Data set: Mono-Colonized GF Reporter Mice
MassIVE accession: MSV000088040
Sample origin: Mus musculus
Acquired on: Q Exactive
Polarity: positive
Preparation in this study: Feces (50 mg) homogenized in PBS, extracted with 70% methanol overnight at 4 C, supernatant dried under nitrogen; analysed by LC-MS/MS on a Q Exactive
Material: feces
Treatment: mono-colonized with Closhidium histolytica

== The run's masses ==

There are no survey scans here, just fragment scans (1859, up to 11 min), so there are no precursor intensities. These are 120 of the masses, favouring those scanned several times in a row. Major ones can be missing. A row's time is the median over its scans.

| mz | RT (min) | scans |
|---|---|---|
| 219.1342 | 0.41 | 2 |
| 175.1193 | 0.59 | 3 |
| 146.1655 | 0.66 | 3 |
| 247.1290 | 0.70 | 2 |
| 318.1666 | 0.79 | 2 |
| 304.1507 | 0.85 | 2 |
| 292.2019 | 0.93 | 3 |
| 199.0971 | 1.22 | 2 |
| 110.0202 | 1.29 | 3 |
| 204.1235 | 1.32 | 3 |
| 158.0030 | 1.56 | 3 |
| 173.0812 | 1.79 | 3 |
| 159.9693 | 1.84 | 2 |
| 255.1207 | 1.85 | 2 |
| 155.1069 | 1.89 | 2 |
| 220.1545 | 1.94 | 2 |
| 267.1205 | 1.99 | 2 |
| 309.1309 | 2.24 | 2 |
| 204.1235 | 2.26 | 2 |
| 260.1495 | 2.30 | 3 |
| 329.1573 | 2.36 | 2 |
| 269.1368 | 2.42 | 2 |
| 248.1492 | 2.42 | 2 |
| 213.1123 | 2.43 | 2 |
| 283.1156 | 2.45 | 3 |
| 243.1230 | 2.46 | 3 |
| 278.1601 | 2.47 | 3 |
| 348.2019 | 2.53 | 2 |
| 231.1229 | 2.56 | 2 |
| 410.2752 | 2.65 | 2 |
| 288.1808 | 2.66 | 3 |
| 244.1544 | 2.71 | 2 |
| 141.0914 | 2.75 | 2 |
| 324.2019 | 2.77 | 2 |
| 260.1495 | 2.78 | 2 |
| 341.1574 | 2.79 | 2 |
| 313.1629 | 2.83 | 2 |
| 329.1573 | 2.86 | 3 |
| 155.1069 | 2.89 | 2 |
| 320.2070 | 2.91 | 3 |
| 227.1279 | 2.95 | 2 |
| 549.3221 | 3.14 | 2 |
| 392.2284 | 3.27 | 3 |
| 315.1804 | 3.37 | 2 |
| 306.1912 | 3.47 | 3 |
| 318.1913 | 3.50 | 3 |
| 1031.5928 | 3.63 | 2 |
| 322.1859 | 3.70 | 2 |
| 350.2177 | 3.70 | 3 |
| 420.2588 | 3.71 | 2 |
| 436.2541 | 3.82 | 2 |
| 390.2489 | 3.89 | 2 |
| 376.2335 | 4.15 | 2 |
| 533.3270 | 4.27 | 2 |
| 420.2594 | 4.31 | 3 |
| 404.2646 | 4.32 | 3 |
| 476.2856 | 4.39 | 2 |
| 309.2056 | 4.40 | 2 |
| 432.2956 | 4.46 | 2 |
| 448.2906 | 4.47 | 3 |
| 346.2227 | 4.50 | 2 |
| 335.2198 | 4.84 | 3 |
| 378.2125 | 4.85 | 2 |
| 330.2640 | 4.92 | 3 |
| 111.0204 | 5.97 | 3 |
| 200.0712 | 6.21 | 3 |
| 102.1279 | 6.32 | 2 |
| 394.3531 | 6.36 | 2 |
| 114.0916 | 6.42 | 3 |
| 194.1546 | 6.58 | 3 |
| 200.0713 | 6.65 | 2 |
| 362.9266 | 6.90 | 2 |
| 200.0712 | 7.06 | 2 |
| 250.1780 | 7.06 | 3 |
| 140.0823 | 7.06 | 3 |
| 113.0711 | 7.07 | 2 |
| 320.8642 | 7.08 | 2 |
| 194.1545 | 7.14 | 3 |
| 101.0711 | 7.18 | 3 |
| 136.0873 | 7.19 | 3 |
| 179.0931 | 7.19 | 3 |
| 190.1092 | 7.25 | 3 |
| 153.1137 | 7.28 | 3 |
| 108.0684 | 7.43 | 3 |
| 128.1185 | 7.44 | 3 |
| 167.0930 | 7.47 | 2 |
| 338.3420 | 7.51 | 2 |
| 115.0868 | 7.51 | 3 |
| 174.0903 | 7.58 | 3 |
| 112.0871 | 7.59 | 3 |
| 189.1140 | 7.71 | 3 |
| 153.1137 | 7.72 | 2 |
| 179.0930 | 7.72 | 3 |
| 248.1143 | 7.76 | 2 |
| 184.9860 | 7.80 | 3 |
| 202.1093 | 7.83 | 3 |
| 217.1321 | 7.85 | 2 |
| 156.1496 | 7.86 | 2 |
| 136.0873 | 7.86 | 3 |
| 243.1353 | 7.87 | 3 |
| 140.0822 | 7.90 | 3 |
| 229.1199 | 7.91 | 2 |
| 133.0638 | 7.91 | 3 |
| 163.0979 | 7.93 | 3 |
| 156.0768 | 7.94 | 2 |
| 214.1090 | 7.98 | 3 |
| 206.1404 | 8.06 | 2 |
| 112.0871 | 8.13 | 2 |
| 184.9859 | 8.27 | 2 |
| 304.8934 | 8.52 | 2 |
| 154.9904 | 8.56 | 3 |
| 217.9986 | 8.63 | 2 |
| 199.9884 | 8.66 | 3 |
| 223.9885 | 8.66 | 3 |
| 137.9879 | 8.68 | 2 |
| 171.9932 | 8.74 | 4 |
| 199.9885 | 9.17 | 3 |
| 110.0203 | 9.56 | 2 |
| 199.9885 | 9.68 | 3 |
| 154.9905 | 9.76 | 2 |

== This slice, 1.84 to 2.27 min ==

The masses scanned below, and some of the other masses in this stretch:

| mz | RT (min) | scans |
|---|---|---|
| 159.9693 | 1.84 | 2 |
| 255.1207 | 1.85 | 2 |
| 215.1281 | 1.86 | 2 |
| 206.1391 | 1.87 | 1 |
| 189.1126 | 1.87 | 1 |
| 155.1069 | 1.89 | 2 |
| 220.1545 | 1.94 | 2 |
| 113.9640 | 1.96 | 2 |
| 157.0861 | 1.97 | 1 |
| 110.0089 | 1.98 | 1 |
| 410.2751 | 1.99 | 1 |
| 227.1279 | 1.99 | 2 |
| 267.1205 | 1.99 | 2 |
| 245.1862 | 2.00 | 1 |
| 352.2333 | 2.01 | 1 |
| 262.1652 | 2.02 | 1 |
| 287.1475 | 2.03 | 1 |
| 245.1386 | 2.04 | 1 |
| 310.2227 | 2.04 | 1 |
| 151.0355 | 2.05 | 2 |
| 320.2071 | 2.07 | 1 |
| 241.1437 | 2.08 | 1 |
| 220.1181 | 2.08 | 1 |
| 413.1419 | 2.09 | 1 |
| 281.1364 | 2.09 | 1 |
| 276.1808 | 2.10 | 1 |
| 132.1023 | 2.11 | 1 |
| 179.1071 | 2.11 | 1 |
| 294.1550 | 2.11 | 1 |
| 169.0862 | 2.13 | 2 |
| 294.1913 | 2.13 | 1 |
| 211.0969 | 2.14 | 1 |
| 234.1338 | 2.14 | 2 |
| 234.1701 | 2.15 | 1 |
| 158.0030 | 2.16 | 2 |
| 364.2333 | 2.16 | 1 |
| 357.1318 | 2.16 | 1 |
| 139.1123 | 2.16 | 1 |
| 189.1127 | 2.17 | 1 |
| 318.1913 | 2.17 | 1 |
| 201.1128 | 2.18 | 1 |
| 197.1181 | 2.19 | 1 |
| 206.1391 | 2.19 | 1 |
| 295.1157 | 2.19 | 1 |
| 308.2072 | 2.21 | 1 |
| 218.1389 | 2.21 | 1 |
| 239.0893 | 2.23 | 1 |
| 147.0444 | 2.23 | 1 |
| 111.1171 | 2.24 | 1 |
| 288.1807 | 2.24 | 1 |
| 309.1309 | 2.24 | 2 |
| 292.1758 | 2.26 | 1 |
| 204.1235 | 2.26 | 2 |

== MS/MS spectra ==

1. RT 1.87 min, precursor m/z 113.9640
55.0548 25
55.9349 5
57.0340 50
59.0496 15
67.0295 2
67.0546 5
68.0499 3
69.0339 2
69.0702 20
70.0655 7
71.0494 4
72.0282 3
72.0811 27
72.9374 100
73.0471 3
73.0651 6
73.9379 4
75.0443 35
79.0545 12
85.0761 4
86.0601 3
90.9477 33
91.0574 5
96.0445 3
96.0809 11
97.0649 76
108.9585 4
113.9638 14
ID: Reads as iron adduct ion (FeC2H4NO+).

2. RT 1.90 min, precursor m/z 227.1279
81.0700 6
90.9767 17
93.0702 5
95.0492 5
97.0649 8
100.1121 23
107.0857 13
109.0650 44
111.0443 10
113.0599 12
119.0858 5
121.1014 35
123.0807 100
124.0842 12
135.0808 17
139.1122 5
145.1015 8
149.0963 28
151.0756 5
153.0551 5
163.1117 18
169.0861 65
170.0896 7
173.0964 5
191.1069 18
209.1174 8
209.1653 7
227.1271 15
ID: Likely formula C12H18O4 ([M+H]+, ion C12H19O4+).
Peak formulas, by exact mass:
m/z 81.0700 C6H9+
m/z 93.0702 C7H9+
m/z 95.0492 C6H7O+
m/z 97.0649 C6H9O+
m/z 107.0857 C8H11+
m/z 109.0650 C7H9O+
m/z 111.0443 C6H7O2+
m/z 113.0599 C6H9O2+
m/z 119.0858 C9H11+
m/z 135.0808 C9H11O+
m/z 139.1122 C9H15O+
m/z 145.1015 C11H13+
m/z 149.0963 C10H13O+
m/z 151.0756 C9H11O2+
m/z 153.0551 C8H9O3+
m/z 163.1117 C11H15O+
m/z 169.0861 C9H13O3+
m/z 173.0964 C12H13O+
m/z 191.1069 C12H15O2+
m/z 209.1174 C12H17O3+
m/z 227.1271 precursor

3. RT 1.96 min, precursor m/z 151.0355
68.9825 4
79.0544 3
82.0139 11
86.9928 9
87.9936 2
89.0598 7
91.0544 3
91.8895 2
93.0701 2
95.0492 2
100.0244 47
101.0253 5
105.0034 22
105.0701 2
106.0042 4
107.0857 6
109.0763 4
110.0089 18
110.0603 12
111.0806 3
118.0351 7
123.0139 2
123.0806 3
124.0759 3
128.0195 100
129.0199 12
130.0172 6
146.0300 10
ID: Reads as magnesium adduct ion (MgC5H7N2O2+).

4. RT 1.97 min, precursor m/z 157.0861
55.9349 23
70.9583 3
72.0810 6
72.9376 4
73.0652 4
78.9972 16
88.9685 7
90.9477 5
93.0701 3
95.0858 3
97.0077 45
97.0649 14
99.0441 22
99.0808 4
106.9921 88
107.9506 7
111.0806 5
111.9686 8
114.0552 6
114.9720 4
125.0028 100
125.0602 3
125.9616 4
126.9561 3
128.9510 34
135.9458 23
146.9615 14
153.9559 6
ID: Tentative composition C8H13O3+. Some main peaks are unassigned, so the spectrum may be mixed.

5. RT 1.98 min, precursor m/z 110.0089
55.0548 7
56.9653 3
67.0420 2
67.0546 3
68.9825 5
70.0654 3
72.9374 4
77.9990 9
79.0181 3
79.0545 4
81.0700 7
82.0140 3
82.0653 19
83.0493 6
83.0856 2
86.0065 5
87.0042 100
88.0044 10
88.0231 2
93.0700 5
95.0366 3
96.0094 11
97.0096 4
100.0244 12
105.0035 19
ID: Reads as magnesium adduct ion (MgC3H4NO2+).

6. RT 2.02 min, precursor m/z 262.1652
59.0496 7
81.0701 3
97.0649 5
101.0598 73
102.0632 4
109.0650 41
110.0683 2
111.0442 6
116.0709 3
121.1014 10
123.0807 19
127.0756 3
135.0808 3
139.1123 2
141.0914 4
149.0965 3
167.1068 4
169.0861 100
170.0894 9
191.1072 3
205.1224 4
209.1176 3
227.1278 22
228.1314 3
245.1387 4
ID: Likely formula C12H20O5 ([M+NH4]+, ion C12H24NO5+).
Peak formulas, by exact mass:
m/z 59.0496 C3H7O+
m/z 97.0649 C6H9O+
m/z 101.0598 C5H9O2+
m/z 109.0650 C7H9O+
m/z 111.0442 C6H7O2+
m/z 141.0914 C8H13O2+
m/z 167.1068 C10H15O2+
m/z 169.0861 C9H13O3+
m/z 227.1278 C12H19O4+

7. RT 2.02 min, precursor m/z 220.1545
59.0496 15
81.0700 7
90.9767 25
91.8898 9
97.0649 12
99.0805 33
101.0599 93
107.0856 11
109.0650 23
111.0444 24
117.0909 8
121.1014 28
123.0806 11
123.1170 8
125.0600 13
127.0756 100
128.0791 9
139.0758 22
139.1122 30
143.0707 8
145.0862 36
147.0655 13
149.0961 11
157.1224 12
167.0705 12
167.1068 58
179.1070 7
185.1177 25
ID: Likely formula C10H18O4 ([M+NH4]+, ion C10H22NO4+).
Peak formulas, by exact mass:
m/z 59.0496 C3H7O+
m/z 81.0700 C6H9+
m/z 97.0649 C6H9O+
m/z 99.0805 C6H11O+
m/z 101.0599 C5H9O2+
m/z 107.0856 C8H11+
m/z 109.0650 C7H9O+
m/z 111.0444 C6H7O2+
m/z 117.0909 C6H13O2+
m/z 123.1170 C9H15+
m/z 125.0600 C7H9O2+
m/z 127.0756 C7H11O2+
m/z 139.0758 C8H11O2+
m/z 139.1122 C9H15O+
m/z 143.0707 C7H11O3+
m/z 145.0862 C7H13O3+
m/z 147.0655 C6H11O4+
m/z 149.0961 C10H13O+
m/z 157.1224 C9H17O2+
m/z 167.1068 C10H15O2+
m/z 185.1177 C10H17O3+

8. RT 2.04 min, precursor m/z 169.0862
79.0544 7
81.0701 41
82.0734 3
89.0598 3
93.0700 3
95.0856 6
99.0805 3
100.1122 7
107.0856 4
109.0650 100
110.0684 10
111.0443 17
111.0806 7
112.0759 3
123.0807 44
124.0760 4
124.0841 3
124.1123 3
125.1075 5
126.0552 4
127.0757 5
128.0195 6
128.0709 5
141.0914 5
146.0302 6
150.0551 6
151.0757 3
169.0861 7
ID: Ion formula C9H13O3+; adduct and structure open.
Peak formulas, by exact mass:
m/z 79.0544 C6H7+
m/z 81.0701 C6H9+
m/z 95.0856 C7H11+
m/z 109.0650 C7H9O+
m/z 111.0443 C6H7O2+
m/z 111.0806 C7H11O+
m/z 127.0757 C7H11O2+
m/z 141.0914 C8H13O2+
m/z 169.0861 precursor

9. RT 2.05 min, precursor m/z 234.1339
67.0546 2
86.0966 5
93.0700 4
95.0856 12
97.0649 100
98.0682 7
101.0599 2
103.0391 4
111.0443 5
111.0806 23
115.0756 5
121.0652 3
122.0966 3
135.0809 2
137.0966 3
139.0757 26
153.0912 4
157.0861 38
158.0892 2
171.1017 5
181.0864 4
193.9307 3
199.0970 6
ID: Likely formula C10H16O5 ([M+NH4]+, ion C10H20NO5+). Class: Lactones.
Peak formulas, by exact mass:
m/z 95.0856 C7H11+
m/z 97.0649 C6H9O+
m/z 111.0443 C6H7O2+
m/z 111.0806 C7H11O+
m/z 115.0756 C6H11O2+
m/z 139.0757 C8H11O2+
m/z 153.0912 C9H13O2+
m/z 157.0861 C8H13O3+
m/z 171.1017 C9H15O3+
m/z 199.0970 C10H15O4+

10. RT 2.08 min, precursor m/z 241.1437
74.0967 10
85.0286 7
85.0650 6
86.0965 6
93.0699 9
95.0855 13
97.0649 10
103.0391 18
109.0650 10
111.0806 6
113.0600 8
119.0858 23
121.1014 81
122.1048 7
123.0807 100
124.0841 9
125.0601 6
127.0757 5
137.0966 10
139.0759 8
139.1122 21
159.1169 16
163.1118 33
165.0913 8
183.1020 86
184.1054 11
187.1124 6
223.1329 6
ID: Ion formula C13H21O4+; adduct and structure open.
Peak formulas, by exact mass:
m/z 85.0286 C4H5O2+
m/z 85.0650 C5H9O+
m/z 93.0699 C7H9+
m/z 95.0855 C7H11+
m/z 97.0649 C6H9O+
m/z 103.0391 C4H7O3+
m/z 109.0650 C7H9O+
m/z 111.0806 C7H11O+
m/z 113.0600 C6H9O2+
m/z 119.0858 C9H11+
m/z 125.0601 C7H9O2+
m/z 127.0757 C7H11O2+
m/z 137.0966 C9H13O+
m/z 139.0759 C8H11O2+
m/z 139.1122 C9H15O+
m/z 159.1169 C12H15+
m/z 163.1118 C11H15O+
m/z 165.0913 C10H13O2+
m/z 183.1020 C10H15O3+
m/z 187.1124 C13H15O+
m/z 223.1329 C13H19O3+

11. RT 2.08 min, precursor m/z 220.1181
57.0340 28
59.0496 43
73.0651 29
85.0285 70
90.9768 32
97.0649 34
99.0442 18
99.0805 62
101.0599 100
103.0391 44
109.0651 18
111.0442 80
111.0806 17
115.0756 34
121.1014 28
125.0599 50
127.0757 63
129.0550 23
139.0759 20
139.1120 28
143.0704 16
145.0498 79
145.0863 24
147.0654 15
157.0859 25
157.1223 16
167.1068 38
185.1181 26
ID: Likely formula C9H14O5 ([M+NH4]+, ion C9H18NO5+).
Peak formulas, by exact mass:
m/z 57.0340 C3H5O+
m/z 59.0496 C3H7O+
m/z 73.0651 C4H9O+
m/z 85.0285 C4H5O2+
m/z 97.0649 C6H9O+
m/z 99.0442 C5H7O2+
m/z 99.0805 C6H11O+
m/z 101.0599 C5H9O2+
m/z 103.0391 C4H7O3+
m/z 109.0651 C7H9O+
m/z 111.0442 C6H7O2+
m/z 111.0806 C7H11O+
m/z 115.0756 C6H11O2+
m/z 125.0599 C7H9O2+
m/z 127.0757 C7H11O2+
m/z 129.0550 C6H9O3+
m/z 139.0759 C8H11O2+
m/z 143.0704 C7H11O3+
m/z 145.0498 C6H9O4+
m/z 145.0863 C7H13O3+
m/z 147.0654 C6H11O4+
m/z 157.0859 C8H13O3+

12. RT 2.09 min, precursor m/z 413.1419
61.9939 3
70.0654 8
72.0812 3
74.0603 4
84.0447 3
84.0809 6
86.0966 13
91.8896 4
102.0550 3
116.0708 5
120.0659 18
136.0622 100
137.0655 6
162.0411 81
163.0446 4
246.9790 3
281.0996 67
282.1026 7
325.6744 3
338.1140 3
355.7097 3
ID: [M+H]+, C15H20N6O8, CC(O)C(NC(=O)Nc1ncnc2c1ncn2C1OC(CO)C(O)C1O)C(=O)O, N6-Threonylcarbamoyladenosine [level 2]. Compound class: Purine nucleosides.
Peak formulas, by exact mass:
m/z 74.0603 C3H8NO+
m/z 102.0550 C4H8NO2+
m/z 120.0659 C4H10NO3+ (piece *NC(C(=O)O)C(C)O)
m/z 136.0622 C5H6N5+ protonated adenine
m/z 162.0411 C6H4N5O+
m/z 281.0996 C10H13N6O4+ (piece *n1cnc2c(NC(=O)NC(C(=O)O)C(C)O)ncnc21)

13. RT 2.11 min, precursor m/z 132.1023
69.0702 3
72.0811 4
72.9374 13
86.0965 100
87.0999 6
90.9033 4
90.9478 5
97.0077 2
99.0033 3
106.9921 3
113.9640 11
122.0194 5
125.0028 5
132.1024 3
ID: Likely formula C6H13NO2 ([M+H]+, ion C6H14NO2+). Class: Carboxylic acids and derivatives.
Peak formulas, by exact mass:
m/z 86.0965 C5H12N+
m/z 132.1024 precursor
Candidates for C6H13NO2 [M+H]+, with the chance of each:
29% Leucine, CC(C)CC(N)C(=O)O
12% Isoleucine, CCC(C)C(N)C(=O)O
5% Norleucine, CCCCC(N)C(=O)O
54% something else

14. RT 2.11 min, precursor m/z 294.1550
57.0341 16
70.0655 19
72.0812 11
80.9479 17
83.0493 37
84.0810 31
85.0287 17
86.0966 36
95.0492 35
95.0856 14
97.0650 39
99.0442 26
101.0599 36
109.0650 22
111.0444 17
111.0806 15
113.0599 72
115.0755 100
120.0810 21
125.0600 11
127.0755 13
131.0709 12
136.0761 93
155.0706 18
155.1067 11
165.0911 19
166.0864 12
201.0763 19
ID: Ion formula C12H24NO7+; adduct and structure open.
Peak formulas, by exact mass:
m/z 57.0341 C3H5O+
m/z 83.0493 C5H7O+
m/z 85.0287 C4H5O2+
m/z 95.0492 C6H7O+
m/z 95.0856 C7H11+
m/z 97.0650 C6H9O+
m/z 99.0442 C5H7O2+
m/z 101.0599 C5H9O2+
m/z 109.0650 C7H9O+
m/z 111.0444 C6H7O2+
m/z 111.0806 C7H11O+
m/z 113.0599 C6H9O2+
m/z 115.0755 C6H11O2+
m/z 125.0600 C7H9O2+
m/z 127.0755 C7H11O2+
m/z 131.0709 C6H11O3+
m/z 155.0706 C8H11O3+
m/z 155.1067 C9H15O2+
m/z 165.0911 C10H13O2+
m/z 166.0864 C9H12NO2+
m/z 201.0763 C9H13O5+

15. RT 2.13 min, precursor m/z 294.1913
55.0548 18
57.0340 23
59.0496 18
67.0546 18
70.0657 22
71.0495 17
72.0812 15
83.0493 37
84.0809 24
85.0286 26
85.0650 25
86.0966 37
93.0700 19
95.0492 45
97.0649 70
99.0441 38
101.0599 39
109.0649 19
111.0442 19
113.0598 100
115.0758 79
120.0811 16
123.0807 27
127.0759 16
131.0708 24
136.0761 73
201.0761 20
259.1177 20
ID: Ion formula C13H28NO6+; adduct and structure open.
Peak formulas, by exact mass:
m/z 55.0548 C4H7+
m/z 57.0340 C3H5O+
m/z 59.0496 C3H7O+
m/z 67.0546 C5H7+
m/z 71.0495 C4H7O+
m/z 83.0493 C5H7O+
m/z 85.0286 C4H5O2+
m/z 85.0650 C5H9O+
m/z 93.0700 C7H9+
m/z 95.0492 C6H7O+
m/z 97.0649 C6H9O+
m/z 99.0441 C5H7O2+
m/z 101.0599 C5H9O2+
m/z 109.0649 C7H9O+
m/z 111.0442 C6H7O2+
m/z 113.0598 C6H9O2+
m/z 115.0758 C6H11O2+
m/z 127.0759 C7H11O2+
m/z 131.0708 C6H11O3+

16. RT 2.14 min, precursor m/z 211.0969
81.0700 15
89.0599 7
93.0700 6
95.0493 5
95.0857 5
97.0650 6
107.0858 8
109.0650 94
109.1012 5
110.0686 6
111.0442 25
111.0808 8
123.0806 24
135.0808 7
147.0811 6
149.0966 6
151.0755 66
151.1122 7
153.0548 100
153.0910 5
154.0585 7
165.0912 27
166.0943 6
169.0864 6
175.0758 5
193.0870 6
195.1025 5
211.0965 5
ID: Ion formula C11H15O4+; adduct and structure open.
Peak formulas, by exact mass:
m/z 81.0700 C6H9+
m/z 89.0599 C4H9O2+
m/z 93.0700 C7H9+
m/z 95.0493 C6H7O+
m/z 95.0857 C7H11+
m/z 97.0650 C6H9O+
m/z 107.0858 C8H11+
m/z 109.0650 C7H9O+
m/z 109.1012 C8H13+
m/z 111.0442 C6H7O2+
m/z 111.0808 C7H11O+
m/z 135.0808 C9H11O+
m/z 147.0811 C10H11O+
m/z 149.0966 C10H13O+
m/z 151.0755 C9H11O2+
m/z 153.0548 C8H9O3+
m/z 153.0910 C9H13O2+
m/z 165.0912 C10H13O2+
m/z 169.0864 C9H13O3+
m/z 175.0758 C11H11O2+
m/z 193.0870 C11H13O3+
m/z 211.0965 precursor

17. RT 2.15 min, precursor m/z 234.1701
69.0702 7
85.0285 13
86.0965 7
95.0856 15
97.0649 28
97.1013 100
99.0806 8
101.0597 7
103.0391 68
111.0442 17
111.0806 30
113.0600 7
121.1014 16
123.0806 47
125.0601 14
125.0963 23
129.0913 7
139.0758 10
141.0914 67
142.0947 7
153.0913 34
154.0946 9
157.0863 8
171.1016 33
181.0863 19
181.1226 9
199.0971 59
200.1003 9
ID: Likely formula C11H20O4 ([M+NH4]+, ion C11H24NO4+).
Peak formulas, by exact mass:
m/z 69.0702 C5H9+
m/z 85.0285 C4H5O2+
m/z 95.0856 C7H11+
m/z 97.0649 C6H9O+
m/z 97.1013 C7H13+
m/z 99.0806 C6H11O+
m/z 101.0597 C5H9O2+
m/z 103.0391 C4H7O3+
m/z 111.0442 C6H7O2+
m/z 111.0806 C7H11O+
m/z 113.0600 C6H9O2+
m/z 125.0601 C7H9O2+
m/z 125.0963 C8H13O+
m/z 129.0913 C7H13O2+
m/z 139.0758 C8H11O2+
m/z 141.0914 C8H13O2+
m/z 153.0913 C9H13O2+
m/z 157.0863 C8H13O3+
m/z 171.1016 C9H15O3+
m/z 181.1226 C11H17O2+

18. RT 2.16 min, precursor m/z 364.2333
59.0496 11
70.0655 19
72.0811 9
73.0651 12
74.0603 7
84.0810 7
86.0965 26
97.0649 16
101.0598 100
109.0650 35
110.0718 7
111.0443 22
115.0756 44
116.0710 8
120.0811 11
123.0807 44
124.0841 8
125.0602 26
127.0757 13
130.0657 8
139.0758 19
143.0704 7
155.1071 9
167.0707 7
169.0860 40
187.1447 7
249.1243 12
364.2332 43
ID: Ion formula C17H34NO7+; adduct and structure open.
Peak formulas, by exact mass:
m/z 59.0496 C3H7O+
m/z 73.0651 C4H9O+
m/z 97.0649 C6H9O+
m/z 101.0598 C5H9O2+
m/z 109.0650 C7H9O+
m/z 111.0443 C6H7O2+
m/z 115.0756 C6H11O2+
m/z 125.0602 C7H9O2+
m/z 127.0757 C7H11O2+
m/z 139.0758 C8H11O2+
m/z 143.0704 C7H11O3+
m/z 155.1071 C9H15O2+
m/z 167.0707 C9H11O3+
m/z 169.0860 C9H13O3+
m/z 364.2332 precursor

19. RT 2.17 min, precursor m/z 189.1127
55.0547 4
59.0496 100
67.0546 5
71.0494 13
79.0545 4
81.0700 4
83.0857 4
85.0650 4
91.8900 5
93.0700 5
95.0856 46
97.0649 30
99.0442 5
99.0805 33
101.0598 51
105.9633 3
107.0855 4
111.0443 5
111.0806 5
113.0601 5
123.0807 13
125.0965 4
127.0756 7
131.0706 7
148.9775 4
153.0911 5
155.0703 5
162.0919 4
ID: Ion formula C9H17O4+; adduct and structure open.
Peak formulas, by exact mass:
m/z 59.0496 C3H7O+
m/z 67.0546 C5H7+
m/z 71.0494 C4H7O+
m/z 79.0545 C6H7+
m/z 81.0700 C6H9+
m/z 93.0700 C7H9+
m/z 95.0856 C7H11+
m/z 97.0649 C6H9O+
m/z 99.0442 C5H7O2+
m/z 99.0805 C6H11O+
m/z 101.0598 C5H9O2+
m/z 107.0855 C8H11+
m/z 111.0443 C6H7O2+
m/z 111.0806 C7H11O+
m/z 113.0601 C6H9O2+
m/z 127.0756 C7H11O2+
m/z 131.0706 C6H11O3+
m/z 153.0911 C9H13O2+
m/z 155.0703 C8H11O3+
Candidates for C9H16O4 [M+H]+, with the chance of each:
10% 1-hydroperoxy-4,4-dimethyl-2,3-dioxabicyclo[3.3.1]nonane, CC1(C)OOC2(OO)CCCC1C2
90% something else

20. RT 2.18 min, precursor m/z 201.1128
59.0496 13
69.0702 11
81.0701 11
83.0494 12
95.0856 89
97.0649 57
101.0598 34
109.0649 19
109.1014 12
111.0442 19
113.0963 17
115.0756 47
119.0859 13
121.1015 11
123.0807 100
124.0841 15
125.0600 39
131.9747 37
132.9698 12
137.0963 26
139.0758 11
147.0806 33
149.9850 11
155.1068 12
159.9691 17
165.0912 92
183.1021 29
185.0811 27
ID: Ion formula C10H17O4+; adduct and structure open.
Peak formulas, by exact mass:
m/z 59.0496 C3H7O+
m/z 69.0702 C5H9+
m/z 81.0701 C6H9+
m/z 83.0494 C5H7O+
m/z 95.0856 C7H11+
m/z 97.0649 C6H9O+
m/z 101.0598 C5H9O2+
m/z 109.0649 C7H9O+
m/z 109.1014 C8H13+
m/z 111.0442 C6H7O2+
m/z 113.0963 C7H13O+
m/z 115.0756 C6H11O2+
m/z 119.0859 C9H11+
m/z 125.0600 C7H9O2+
m/z 137.0963 C9H13O+
m/z 139.0758 C8H11O2+
m/z 147.0806 C10H11O+
m/z 155.1068 C9H15O2+
m/z 165.0912 C10H13O2+
m/z 183.1021 C10H15O3+
m/z 185.0811 C9H13O4+

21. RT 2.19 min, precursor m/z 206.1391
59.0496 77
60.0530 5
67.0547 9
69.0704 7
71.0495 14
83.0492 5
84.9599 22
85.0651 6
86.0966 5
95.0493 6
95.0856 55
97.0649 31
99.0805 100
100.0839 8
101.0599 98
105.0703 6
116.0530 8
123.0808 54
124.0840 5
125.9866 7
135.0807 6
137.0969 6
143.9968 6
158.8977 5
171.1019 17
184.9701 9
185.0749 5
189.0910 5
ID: Likely formula C9H16O4 ([M+NH4]+, ion C9H20NO4+).
Peak formulas, by exact mass:
m/z 59.0496 C3H7O+
m/z 67.0547 C5H7+
m/z 69.0704 C5H9+
m/z 71.0495 C4H7O+
m/z 83.0492 C5H7O+
m/z 85.0651 C5H9O+
m/z 95.0493 C6H7O+
m/z 95.0856 C7H11+
m/z 97.0649 C6H9O+
m/z 99.0805 C6H11O+
m/z 101.0599 C5H9O2+
m/z 105.0703 C8H9+
m/z 135.0807 C9H11O+
m/z 171.1019 C9H15O3+

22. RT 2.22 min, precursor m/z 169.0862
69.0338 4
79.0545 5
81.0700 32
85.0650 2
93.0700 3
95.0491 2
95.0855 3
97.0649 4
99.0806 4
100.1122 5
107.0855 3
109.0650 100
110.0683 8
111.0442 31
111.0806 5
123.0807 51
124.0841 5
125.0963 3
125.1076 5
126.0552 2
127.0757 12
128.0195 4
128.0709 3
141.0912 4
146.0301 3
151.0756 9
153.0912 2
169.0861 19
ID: Ion formula C9H13O3+; adduct and structure open.
Peak formulas, by exact mass:
m/z 79.0545 C6H7+
m/z 81.0700 C6H9+
m/z 109.0650 C7H9O+
m/z 111.0442 C6H7O2+
m/z 111.0806 C7H11O+
m/z 127.0757 C7H11O2+
m/z 141.0912 C8H13O2+
m/z 151.0756 C9H11O2+
m/z 169.0861 precursor

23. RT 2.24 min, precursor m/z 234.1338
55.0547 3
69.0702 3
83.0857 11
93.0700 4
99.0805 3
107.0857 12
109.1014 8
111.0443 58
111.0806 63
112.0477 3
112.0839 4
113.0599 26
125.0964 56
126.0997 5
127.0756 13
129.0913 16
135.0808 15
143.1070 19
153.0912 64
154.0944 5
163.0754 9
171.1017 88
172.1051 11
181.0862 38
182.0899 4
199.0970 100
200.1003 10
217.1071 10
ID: Ion formula C10H20NO5+; adduct and structure open.
Peak formulas, by exact mass:
m/z 83.0857 C6H11+
m/z 93.0700 C7H9+
m/z 107.0857 C8H11+
m/z 109.1014 C8H13+
m/z 111.0443 C6H7O2+
m/z 111.0806 C7H11O+
m/z 113.0599 C6H9O2+
m/z 125.0964 C8H13O+
m/z 127.0756 C7H11O2+
m/z 129.0913 C7H13O2+
m/z 135.0808 C9H11O+
m/z 143.1070 C8H15O2+
m/z 153.0912 C9H13O2+
m/z 163.0754 C10H11O2+
m/z 171.1017 C9H15O3+
m/z 181.0862 C10H13O3+
m/z 199.0970 C10H15O4+
m/z 217.1071 C10H17O5+

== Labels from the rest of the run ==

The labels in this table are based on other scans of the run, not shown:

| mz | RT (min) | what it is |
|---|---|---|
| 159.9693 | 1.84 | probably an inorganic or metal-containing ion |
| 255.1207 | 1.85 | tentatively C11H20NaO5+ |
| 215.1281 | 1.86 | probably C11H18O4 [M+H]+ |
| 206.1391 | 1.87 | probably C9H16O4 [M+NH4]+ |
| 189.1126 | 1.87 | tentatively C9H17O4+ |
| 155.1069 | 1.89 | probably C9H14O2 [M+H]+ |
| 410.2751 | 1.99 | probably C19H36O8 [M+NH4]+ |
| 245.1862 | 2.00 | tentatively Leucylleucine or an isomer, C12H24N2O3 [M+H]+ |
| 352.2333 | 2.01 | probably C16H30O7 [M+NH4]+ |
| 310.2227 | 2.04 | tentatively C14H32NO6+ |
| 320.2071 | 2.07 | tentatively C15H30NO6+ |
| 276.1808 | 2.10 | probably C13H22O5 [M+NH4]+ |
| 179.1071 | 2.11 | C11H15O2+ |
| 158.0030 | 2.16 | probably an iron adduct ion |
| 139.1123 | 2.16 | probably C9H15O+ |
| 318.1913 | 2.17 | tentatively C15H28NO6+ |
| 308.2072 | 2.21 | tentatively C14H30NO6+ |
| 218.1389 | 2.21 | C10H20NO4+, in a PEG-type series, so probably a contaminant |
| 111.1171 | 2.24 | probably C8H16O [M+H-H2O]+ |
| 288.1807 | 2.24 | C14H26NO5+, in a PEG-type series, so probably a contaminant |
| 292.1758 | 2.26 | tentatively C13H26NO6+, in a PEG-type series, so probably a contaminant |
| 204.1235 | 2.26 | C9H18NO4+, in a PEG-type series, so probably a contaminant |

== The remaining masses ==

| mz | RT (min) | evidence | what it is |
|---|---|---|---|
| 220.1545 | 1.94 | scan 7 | probably C10H18O4 [M+NH4]+ |
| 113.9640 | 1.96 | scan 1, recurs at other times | probably an iron adduct ion (perhaps background, or a peak's tail) |
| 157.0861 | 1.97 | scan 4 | tentatively C8H13O3+ (the spectrum may be mixed) |
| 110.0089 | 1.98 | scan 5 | probably a magnesium adduct ion |
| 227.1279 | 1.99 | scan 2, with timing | probably [M+H-H2O]+ of the molecule that gives 262.1652 (C12H20O5), in a PEG-type series, so probably a contaminant |
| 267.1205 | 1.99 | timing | probably [M+Na]+ of the molecule that gives 262.1652 (C12H20O5), in a PEG-type series, so probably a contaminant |
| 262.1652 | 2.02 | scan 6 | probably C12H20O5 [M+NH4]+, in a PEG-type series, so probably a contaminant |
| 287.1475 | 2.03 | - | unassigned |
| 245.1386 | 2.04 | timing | probably [M+H]+ of the molecule that gives 262.1652 (C12H20O5), in a PEG-type series, so probably a contaminant |
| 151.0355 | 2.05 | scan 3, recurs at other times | probably a magnesium adduct ion (perhaps background, or a peak's tail) |
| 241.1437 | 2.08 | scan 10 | C13H21O4+ |
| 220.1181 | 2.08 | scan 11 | probably C9H14O5 [M+NH4]+ |
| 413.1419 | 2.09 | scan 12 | putatively N6-Threonylcarbamoyladenosine, C15H20N6O8 [M+H]+ |
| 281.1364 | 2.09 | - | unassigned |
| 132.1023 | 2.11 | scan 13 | probably C6H13NO2 [M+H]+ |
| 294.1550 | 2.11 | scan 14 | C12H24NO7+ |
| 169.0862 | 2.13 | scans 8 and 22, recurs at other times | C9H13O3+ (perhaps background, or a peak's tail) |
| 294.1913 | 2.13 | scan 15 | C13H28NO6+ |
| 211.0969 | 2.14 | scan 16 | C11H15O4+ |
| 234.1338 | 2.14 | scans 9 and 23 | probably C10H16O5 [M+NH4]+ |
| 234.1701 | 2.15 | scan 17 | probably C11H20O4 [M+NH4]+ |
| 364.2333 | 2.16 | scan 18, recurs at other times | C17H34NO7+ (perhaps background, or a peak's tail) |
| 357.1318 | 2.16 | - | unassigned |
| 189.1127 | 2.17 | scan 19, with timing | probably [M+H]+ of the molecule that gives 206.1391 (C9H16O4) |
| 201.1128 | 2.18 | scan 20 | C10H17O4+ |
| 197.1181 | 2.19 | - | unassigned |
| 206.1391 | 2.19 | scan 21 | probably C9H16O4 [M+NH4]+ |
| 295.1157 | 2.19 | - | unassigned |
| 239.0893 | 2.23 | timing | probably [M+Na]+ of the molecule that gives 234.1338 (C10H16O5) |
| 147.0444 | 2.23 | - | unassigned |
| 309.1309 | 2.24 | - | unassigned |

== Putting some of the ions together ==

- At 2.02 min, 4 masses probably come from one molecule, C12H20O5, in a PEG-type series, so probably a contaminant: 262.1652 [M+NH4]+, 245.1386 [M+H]+, 267.1205 [M+Na]+ and 227.1279 [M+H-H2O]+.
- At 2.14 min, 2 masses probably come from one molecule, C10H16O5: 234.1338 [M+NH4]+ and 239.0893 [M+Na]+.
- At 2.19 min, 2 masses probably come from one molecule, C9H16O4: 206.1391 [M+NH4]+ and 189.1127 [M+H]+.